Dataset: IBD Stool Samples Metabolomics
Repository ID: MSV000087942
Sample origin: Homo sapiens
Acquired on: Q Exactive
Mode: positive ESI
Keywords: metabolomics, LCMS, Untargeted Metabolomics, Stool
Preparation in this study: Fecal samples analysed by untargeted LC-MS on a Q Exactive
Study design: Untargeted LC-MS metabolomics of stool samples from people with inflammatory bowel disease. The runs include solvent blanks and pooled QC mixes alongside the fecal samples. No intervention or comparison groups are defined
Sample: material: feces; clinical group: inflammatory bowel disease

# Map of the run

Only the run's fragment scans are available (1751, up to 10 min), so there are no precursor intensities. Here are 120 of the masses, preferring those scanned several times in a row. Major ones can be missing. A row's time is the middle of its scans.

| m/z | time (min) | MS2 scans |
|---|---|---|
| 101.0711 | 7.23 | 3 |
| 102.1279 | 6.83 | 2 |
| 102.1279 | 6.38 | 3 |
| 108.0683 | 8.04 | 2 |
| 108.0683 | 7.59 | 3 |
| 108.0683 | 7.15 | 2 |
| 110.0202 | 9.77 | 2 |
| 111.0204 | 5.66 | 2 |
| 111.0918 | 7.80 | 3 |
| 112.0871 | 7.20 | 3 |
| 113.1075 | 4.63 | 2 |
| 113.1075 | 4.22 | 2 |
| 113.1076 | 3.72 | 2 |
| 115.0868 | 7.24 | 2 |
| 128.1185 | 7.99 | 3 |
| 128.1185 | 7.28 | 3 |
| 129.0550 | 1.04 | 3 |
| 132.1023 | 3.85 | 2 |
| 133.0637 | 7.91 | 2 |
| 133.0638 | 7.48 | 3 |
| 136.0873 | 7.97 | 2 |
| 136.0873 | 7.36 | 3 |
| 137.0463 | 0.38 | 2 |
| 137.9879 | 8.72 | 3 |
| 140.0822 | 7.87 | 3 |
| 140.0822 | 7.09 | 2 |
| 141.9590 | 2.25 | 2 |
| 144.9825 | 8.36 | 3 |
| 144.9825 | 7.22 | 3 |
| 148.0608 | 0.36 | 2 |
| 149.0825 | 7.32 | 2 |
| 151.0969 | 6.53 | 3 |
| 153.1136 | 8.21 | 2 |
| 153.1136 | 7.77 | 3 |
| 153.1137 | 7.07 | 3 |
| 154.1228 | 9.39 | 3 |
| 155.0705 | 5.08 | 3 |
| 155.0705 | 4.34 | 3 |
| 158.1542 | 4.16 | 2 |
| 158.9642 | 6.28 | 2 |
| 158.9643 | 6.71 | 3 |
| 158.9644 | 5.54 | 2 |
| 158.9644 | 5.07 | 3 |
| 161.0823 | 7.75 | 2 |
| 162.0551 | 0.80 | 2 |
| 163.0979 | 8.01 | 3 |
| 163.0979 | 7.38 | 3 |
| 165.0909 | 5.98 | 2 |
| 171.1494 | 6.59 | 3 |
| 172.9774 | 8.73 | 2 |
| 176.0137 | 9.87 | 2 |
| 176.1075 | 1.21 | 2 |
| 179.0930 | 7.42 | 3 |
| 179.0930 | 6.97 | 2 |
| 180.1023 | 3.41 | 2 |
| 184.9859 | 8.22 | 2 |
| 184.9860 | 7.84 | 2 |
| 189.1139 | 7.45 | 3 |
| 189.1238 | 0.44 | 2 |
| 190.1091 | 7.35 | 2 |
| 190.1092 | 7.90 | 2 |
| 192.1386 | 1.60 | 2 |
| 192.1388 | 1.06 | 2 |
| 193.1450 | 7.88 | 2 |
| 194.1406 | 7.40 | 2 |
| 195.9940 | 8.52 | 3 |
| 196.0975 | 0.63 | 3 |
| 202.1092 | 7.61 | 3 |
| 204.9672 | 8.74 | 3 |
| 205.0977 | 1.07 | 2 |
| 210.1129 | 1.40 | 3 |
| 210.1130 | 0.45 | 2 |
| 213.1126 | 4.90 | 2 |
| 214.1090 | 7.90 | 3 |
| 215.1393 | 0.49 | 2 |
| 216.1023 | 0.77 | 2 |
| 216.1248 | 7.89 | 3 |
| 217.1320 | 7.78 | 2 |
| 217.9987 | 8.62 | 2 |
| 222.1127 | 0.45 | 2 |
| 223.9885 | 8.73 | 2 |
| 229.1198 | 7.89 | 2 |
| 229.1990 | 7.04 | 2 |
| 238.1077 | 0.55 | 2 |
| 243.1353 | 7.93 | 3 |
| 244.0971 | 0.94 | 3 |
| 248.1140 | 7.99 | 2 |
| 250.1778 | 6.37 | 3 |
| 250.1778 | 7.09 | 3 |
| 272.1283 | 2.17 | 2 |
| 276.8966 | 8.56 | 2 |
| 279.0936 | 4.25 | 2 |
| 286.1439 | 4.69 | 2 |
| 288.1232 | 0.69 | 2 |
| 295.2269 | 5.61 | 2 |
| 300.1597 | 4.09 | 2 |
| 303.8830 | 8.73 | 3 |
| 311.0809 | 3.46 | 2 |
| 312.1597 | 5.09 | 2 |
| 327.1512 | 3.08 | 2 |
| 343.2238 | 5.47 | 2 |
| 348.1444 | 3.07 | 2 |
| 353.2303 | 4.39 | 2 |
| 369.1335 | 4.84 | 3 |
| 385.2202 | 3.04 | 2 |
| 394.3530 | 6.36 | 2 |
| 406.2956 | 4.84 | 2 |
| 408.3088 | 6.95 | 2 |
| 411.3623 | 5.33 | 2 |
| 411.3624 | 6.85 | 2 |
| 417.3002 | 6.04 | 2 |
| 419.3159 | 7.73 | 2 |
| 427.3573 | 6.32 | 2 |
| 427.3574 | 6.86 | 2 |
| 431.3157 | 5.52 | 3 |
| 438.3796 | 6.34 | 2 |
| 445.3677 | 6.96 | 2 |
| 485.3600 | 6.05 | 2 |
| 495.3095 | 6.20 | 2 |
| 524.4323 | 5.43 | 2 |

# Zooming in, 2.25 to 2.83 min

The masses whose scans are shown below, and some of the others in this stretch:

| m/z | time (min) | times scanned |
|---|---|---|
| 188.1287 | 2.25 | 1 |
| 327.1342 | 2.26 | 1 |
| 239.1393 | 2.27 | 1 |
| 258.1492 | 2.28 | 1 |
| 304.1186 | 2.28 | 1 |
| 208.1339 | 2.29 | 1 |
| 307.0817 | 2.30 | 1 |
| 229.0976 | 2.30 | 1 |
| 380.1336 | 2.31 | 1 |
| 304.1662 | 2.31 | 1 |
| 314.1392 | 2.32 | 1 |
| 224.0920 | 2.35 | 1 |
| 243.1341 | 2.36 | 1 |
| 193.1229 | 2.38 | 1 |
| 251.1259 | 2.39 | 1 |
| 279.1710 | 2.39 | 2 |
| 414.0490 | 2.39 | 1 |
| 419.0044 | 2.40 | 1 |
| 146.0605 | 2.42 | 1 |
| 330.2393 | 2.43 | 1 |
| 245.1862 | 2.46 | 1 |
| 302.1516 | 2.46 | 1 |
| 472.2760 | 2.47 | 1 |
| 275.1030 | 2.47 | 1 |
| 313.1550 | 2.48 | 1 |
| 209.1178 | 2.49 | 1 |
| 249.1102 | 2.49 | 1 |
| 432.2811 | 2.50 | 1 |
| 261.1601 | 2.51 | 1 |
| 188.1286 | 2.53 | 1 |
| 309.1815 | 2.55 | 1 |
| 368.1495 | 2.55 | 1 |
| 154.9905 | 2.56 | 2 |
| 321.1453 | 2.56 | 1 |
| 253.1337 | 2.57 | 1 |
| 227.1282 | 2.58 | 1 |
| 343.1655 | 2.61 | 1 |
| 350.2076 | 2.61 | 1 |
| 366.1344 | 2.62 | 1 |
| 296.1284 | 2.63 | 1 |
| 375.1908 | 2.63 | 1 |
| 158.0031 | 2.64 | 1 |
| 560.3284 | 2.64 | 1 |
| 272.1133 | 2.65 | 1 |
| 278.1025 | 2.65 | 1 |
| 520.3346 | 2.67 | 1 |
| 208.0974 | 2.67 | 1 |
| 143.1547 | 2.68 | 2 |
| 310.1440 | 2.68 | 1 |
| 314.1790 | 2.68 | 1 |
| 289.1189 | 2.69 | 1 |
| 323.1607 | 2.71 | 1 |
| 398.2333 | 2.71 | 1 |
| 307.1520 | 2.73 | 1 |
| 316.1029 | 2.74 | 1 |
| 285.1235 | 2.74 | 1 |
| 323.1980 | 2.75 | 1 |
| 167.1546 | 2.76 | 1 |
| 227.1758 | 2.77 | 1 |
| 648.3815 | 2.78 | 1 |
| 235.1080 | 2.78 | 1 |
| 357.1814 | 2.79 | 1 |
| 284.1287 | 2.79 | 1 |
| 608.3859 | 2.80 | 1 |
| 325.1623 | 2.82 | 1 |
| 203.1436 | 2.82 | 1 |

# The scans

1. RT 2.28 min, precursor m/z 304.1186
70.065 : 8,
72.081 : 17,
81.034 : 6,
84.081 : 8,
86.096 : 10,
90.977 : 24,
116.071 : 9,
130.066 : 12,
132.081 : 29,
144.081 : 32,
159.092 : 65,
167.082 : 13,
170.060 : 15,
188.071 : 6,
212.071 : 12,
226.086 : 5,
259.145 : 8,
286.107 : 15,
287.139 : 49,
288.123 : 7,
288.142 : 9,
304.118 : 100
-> Ion formula probably C16H18NO5+. This scan alone may not settle the call.

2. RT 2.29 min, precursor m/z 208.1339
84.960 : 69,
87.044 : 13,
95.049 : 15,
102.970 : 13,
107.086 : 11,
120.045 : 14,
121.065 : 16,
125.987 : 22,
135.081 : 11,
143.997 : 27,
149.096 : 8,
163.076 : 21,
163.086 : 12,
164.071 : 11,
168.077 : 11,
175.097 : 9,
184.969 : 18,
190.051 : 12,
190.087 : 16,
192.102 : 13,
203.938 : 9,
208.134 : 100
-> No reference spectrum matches. Formula: undetermined. Precursor loses C2H7N to 163.076. Fragments with one fitting formula: 135.081 C9H11O+, 121.065 C8H9O+, 107.086 C8H11+, 95.049 C6H7O+, 87.044 C4H7O2+.

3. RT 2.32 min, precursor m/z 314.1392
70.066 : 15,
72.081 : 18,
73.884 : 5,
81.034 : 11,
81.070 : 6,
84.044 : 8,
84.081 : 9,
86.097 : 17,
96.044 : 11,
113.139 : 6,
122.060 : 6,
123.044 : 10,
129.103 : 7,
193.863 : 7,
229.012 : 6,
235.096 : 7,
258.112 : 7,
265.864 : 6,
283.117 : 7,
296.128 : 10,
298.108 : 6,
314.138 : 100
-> Assigned ions: 296.128 C18H18NO3+, 96.044 C5H6NO+, 86.097 C5H12N+, 81.034 C5H5O+, 72.081 C4H10N+, 70.066 C4H8N+. Ion formula probably C18H20NO4+. (p = 0.67)

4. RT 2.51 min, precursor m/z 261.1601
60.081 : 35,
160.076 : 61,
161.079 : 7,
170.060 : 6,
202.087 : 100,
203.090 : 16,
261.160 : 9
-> Fragments: 202.087 C12H12NO2+, 160.076 C10H10NO+, 60.081 C3H10N+. Composition C15H21N2O2+; not identified further. (p = 1.00)

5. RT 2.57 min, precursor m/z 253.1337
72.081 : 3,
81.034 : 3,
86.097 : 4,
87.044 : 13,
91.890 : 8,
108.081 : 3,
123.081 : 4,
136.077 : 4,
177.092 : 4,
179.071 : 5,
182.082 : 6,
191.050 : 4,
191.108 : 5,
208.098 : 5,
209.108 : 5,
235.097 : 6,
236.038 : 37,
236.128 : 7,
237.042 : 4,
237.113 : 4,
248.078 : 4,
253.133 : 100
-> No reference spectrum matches. Formula: undetermined. Fragments with one fitting formula: 123.081 C8H11O+, 108.081 C7H10N+, 86.097 C5H12N+, 81.034 C5H5O+, 72.081 C4H10N+.

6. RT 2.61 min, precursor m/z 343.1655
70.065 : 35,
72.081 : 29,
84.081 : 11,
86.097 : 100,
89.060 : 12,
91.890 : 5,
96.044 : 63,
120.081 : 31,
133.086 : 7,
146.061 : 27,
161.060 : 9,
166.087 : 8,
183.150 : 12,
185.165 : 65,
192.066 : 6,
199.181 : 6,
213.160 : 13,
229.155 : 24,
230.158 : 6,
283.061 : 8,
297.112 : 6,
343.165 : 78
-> Peaks explained: 120.081 C8H10N+, 96.044 C5H6NO+, 86.097 C5H12N+, 70.065 C4H8N+. Level 4: C19H22N2O4 | [M+H]+.

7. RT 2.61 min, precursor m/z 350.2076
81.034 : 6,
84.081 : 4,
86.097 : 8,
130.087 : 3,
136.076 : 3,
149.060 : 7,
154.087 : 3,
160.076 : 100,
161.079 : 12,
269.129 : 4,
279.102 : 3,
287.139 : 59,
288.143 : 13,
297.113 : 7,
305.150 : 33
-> Peaks explained: 305.150 C16H21N2O4+, 287.139 C16H19N2O3+, 160.076 C10H10NO+. Likely formula C18H24N2O4 ([M+NH4]+, ion C18H28N3O4+). (p = 0.98)

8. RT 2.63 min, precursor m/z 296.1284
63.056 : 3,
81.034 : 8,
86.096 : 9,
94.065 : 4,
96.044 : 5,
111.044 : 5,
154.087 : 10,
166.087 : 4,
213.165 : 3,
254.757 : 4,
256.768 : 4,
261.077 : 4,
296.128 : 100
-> Fragment formulas: 154.087 C8H12NO2+, 81.034 C5H5O+. Ion formula probably C18H18NO3+. (p = 0.54)

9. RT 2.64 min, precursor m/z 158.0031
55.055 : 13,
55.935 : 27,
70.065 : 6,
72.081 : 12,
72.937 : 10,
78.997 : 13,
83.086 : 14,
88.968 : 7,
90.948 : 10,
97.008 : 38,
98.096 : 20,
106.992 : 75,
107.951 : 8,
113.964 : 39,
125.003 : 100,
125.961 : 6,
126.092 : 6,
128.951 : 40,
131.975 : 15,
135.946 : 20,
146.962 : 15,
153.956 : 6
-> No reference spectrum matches. Formula: undetermined.

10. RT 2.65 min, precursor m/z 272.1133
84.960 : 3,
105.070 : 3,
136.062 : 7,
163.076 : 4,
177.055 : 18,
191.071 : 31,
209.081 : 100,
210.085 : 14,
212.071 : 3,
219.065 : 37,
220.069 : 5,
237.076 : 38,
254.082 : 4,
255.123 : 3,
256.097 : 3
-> Fragments: 237.076 C12H13O5+, 219.065 C12H11O4+, 209.081 C11H13O4+. Likely formula C12H14O6 ([M+NH4]+, ion C12H18NO6+). (p = 0.98)

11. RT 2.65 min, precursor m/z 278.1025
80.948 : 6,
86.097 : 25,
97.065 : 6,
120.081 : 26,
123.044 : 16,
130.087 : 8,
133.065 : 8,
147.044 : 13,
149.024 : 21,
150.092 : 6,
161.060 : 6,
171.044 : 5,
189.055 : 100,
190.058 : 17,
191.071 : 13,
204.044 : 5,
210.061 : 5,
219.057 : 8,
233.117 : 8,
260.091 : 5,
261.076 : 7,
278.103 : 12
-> Assigned product ions: 189.055 C11H9O3+, 120.081 C8H10N+. Likely formula C14H15NO5 ([M+H]+, ion C14H16NO5+). (p = 0.93). Class: Carboxylic acids and derivatives.
Possible structures for C14H15NO5 [M+H]+ (probability): CC(NC(=O)C=CC=Cc1ccc(O)c(O)c1)C(=O)O (in silico): 0.15; CC(NC(=O)C=CC=Cc1cc(O)cc(O)c1)C(=O)O (in silico): 0.05; other: 0.80

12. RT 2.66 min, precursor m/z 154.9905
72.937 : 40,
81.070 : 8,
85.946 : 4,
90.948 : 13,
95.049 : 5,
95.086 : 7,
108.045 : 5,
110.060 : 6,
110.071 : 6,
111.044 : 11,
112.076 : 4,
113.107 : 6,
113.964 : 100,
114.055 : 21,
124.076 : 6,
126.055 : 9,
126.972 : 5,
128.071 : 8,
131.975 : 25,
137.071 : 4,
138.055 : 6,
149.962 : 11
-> Probably not a sample metabolite as such: iron adduct ion, FeC4H7N2O+. (p = 0.97)

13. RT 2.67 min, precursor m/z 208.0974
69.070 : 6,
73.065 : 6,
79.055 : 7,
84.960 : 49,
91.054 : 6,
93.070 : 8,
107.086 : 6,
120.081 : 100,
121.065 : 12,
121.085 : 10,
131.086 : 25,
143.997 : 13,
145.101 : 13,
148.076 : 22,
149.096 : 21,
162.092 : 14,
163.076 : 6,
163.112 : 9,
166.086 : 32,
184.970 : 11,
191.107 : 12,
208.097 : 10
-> Assigned ions: 166.086 C9H12NO2+, 148.076 C9H10NO+, 131.086 C10H11+, 120.081 C8H10N+. Likely formula C11H13NO3 ([M+H]+, ion C11H14NO3+). (p = 0.89).
Possible structures for C11H13NO3 [M+H]+ (probability): N-acetylphenylalanine, CC(=O)NC(Cc1ccccc1)C(=O)O: 0.28; other: 0.72

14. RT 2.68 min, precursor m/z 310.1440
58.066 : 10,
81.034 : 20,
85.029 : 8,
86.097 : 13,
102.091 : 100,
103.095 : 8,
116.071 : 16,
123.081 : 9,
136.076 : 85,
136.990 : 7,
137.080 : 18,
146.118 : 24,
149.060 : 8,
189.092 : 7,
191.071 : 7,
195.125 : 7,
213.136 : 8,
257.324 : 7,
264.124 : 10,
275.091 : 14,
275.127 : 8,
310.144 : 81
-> Assigned product ions: 136.076 C8H10NO+, 102.091 C5H12NO+, 81.034 C5H5O+. Likely formula C19H19NO3 ([M+H]+, ion C19H20NO3+). (p = 0.76)

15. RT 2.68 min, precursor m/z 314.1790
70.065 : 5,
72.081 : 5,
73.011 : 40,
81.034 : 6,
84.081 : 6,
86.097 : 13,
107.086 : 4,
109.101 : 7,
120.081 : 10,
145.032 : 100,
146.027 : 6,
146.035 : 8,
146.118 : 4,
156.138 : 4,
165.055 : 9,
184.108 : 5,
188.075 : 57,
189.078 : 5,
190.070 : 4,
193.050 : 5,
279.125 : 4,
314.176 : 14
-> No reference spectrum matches. Formula candidates: C16H28NO3S+ 0.72. If right, neutral C16H27NO3S, [M+H]+. Under C16H28NO3S+: peaks explained: 188.075 C8H14NO2S+, 145.032 C6H9O2S+.

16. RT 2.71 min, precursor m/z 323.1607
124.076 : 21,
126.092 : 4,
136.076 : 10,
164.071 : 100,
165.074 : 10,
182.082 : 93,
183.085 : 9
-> Assigned ions: 182.082 C9H12NO3+, 164.071 C9H10NO2+, 124.076 C7H10NO+. Ion formula probably C16H23N2O5+. (p = 0.51)

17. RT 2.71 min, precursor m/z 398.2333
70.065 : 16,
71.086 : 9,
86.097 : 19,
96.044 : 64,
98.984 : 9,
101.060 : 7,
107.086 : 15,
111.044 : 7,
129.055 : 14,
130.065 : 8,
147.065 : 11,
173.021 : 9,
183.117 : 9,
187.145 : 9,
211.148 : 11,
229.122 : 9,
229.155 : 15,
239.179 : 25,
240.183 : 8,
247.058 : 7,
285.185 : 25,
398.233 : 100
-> Assigned ions: 285.185 C19H25O2+, 239.179 C18H23+, 107.086 C8H11+, 96.044 C5H6NO+, 86.097 C5H12N+, 70.065 C4H8N+. Ion formula probably C24H32NO4+. (p = 0.57)

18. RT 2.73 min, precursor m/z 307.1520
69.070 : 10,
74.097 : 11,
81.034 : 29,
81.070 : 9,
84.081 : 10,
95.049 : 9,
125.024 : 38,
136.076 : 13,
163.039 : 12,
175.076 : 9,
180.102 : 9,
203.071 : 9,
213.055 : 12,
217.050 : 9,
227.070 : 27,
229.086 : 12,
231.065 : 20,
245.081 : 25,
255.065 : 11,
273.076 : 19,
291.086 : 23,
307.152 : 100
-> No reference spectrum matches. Formula: undetermined. Fragments with one fitting formula: 136.076 C8H10NO+, 125.024 C6H5O3+, 81.034 C5H5O+, 74.097 C4H12N+, 69.070 C5H9+. Commonly read as 136.076 (tyrosine immonium), though other structures fit.

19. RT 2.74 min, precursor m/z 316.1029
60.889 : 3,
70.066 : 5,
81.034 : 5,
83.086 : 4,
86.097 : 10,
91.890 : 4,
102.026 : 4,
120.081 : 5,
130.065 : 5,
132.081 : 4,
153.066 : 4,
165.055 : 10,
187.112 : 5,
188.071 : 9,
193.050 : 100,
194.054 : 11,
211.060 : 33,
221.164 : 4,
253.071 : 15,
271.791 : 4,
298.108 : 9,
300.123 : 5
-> Fragment formulas: 253.071 C12H13O6+, 211.060 C10H11O5+, 193.050 C10H9O4+, 188.071 C11H10NO2+, 165.055 C9H9O3+, 86.097 C5H12N+. Ion formula probably C13H18NO8+. (p = 0.79)

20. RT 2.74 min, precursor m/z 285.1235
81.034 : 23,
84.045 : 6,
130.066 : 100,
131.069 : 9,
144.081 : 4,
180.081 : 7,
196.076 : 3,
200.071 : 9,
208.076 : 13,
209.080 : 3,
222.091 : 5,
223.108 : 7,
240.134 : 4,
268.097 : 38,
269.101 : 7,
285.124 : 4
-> Neutral losses: H3N (ammonia) to 268.097. Characteristic ions: 130.066 indolylmethyl (quinolinium). C16H16N2O3, [M+H]+: C(Cc1c[nH]c2ccccc12)(NCc1ccco1)C(=O)O or an isomer (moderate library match).

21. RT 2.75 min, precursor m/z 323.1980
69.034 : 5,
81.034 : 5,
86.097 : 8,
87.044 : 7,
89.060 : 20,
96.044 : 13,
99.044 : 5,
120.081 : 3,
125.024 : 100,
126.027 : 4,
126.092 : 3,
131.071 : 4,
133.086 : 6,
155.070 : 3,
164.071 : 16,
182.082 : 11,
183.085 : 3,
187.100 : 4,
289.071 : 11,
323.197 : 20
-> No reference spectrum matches. Formula candidates: C15H32O5P+ 0.10. Fragments with one fitting formula: 125.024 C6H5O3+, 96.044 C5H6NO+, 89.060 C4H9O2+, 87.044 C4H7O2+, 86.097 C5H12N+. Commonly read as 89.060 (polyethylene glycol unit), though other structures fit.

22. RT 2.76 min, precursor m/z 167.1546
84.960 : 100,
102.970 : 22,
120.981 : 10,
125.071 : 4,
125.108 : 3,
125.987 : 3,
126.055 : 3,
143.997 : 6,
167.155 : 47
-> Ion formula probably C10H19N2+. This spectrum alone may not be enough to confirm it. Much of the strong signal is not assigned to this ion.

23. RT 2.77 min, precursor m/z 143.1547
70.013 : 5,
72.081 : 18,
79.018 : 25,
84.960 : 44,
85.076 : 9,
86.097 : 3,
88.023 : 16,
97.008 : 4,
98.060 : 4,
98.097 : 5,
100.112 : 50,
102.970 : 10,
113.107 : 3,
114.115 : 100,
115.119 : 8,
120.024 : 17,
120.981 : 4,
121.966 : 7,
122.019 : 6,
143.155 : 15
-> Assigned product ions: 100.112 C6H14N+, 98.097 C6H12N+, 85.076 C4H9N2+, 72.081 C4H10N+. Likely formula C8H18N2 ([M+H]+, ion C8H19N2+). (p = 0.74)

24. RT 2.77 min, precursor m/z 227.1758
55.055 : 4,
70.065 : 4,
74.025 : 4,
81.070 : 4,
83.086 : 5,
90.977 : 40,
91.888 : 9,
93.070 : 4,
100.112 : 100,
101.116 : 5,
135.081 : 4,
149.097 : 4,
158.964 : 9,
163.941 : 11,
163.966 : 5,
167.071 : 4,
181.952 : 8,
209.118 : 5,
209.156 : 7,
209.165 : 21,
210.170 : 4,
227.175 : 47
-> Likely formula C12H22N2O2 ([M+H]+, ion C12H23N2O2+). This scan alone may not settle the call. (p = 0.76)

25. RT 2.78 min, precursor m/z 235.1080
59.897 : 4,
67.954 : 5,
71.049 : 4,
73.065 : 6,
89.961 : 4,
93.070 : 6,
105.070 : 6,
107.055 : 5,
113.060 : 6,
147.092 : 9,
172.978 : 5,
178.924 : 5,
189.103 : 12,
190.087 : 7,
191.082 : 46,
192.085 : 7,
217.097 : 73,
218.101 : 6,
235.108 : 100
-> Assigned ions: 217.097 C12H13N2O2+, 191.082 C10H11N2O2+. [M+H]+ of C12H14N2O3; best candidate, uncertain: 4-(2-hydroxyethyl)-6,7-dimethyl-1H-quinoxaline-2,3-dione, Cc1cc2[nH]c(=O)c(=O)n(CCO)c2cc1C. (p = 0.53).
Possible structures for C12H14N2O3 [M+H]+ (probability): 4-(2-hydroxyethyl)-6,7-dimethyl-1H-quinoxaline-2,3-dione, Cc1cc2[nH]c(=O)c(=O)n(CCO)c2cc1C: 0.53; other: 0.47

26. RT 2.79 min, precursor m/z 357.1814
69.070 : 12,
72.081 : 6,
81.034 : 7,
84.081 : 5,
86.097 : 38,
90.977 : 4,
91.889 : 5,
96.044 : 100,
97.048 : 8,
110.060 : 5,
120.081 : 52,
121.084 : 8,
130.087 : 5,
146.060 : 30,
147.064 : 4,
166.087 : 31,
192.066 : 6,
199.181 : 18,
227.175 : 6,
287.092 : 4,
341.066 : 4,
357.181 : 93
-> Ion formula probably C20H25N2O4+. Another ion of the same compound would help confirm this. (p = 0.64)

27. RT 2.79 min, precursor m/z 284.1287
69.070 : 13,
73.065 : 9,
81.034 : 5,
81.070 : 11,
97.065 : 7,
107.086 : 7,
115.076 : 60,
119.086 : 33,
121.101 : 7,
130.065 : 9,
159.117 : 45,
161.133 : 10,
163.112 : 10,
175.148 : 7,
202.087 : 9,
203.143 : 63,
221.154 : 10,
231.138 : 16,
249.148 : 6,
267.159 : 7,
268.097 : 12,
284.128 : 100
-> Ion formula probably C17H18NO3+. Another ion of the same compound would help confirm this. (p = 0.83)

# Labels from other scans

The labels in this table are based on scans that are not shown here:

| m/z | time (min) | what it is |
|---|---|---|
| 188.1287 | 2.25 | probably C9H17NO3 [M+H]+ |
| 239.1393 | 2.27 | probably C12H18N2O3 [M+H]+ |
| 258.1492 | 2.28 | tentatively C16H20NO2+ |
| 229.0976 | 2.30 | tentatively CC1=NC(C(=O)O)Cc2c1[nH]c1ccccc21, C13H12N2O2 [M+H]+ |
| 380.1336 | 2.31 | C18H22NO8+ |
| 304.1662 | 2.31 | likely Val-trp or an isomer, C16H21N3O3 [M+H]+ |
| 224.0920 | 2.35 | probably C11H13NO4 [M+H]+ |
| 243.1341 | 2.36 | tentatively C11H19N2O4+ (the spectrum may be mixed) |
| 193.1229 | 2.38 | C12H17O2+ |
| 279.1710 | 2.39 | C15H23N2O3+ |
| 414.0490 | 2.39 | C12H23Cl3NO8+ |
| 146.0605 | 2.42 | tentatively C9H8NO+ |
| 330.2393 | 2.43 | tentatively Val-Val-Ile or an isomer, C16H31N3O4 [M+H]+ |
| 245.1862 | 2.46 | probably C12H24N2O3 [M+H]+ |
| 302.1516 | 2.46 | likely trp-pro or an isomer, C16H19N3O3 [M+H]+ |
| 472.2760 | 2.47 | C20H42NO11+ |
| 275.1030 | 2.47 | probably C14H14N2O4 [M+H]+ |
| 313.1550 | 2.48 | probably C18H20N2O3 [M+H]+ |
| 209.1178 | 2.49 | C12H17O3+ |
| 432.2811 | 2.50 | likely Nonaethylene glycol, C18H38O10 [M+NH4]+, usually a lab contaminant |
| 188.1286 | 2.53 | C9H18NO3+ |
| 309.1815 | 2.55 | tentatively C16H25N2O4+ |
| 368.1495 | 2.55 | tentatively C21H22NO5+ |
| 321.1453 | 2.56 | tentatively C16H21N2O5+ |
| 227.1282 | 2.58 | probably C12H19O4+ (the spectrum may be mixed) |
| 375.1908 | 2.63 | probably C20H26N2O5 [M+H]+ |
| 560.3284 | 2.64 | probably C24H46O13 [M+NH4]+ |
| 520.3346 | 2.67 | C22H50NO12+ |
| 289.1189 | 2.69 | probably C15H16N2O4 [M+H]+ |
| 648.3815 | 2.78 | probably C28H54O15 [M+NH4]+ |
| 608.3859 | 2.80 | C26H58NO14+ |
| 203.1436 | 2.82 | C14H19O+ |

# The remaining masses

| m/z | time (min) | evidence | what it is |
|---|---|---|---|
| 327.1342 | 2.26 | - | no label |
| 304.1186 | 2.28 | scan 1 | tentatively C16H18NO5+ |
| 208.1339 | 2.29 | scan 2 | no label |
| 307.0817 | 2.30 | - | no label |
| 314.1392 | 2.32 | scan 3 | tentatively C18H20NO4+ |
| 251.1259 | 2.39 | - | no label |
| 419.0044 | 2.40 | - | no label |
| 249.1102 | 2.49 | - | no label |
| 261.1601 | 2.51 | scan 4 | C15H21N2O2+ |
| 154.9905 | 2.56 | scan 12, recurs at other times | probably an iron adduct ion (perhaps background, or a peak's tail) |
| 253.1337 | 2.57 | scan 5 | no label |
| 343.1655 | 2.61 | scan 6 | probably C19H22N2O4 [M+H]+ |
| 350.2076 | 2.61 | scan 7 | probably C18H24N2O4 [M+NH4]+ |
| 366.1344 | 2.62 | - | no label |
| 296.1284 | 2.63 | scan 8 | tentatively C18H18NO3+ |
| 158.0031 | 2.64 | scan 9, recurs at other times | no label (perhaps background, or a peak's tail) |
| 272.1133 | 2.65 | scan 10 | probably C12H14O6 [M+NH4]+ |
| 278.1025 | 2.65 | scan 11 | probably C14H15NO5 [M+H]+ |
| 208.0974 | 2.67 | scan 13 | probably C11H13NO3 [M+H]+ |
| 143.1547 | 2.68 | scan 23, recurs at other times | probably C8H18N2 [M+H]+ (perhaps background, or a peak's tail) |
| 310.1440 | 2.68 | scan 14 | probably C19H19NO3 [M+H]+ |
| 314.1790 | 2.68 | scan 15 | no label |
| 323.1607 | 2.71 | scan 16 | tentatively C16H23N2O5+ |
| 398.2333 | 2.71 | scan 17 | tentatively C24H32NO4+ |
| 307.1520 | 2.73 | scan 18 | no label |
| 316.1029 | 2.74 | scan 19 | tentatively C13H18NO8+ |
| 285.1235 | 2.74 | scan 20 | tentatively O=C(O)C(Cc1c[nH]c2ccccc12)NCc1ccco1 or an isomer, C16H16N2O3 [M+H]+ |
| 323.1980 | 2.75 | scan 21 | no label |
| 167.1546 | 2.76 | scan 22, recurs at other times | tentatively C10H19N2+ (the spectrum may be mixed) (perhaps background, or a peak's tail) |
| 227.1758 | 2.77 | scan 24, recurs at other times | probably C12H22N2O2 [M+H]+ (perhaps background, or a peak's tail) |
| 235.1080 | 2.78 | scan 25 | tentatively 4-(2-hydroxyethyl)-6,7-dimethyl-1H-quinoxaline-2,3-dione, C12H14N2O3 [M+H]+ |
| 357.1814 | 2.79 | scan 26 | tentatively C20H25N2O4+ |
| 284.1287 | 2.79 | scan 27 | tentatively C17H18NO3+ |
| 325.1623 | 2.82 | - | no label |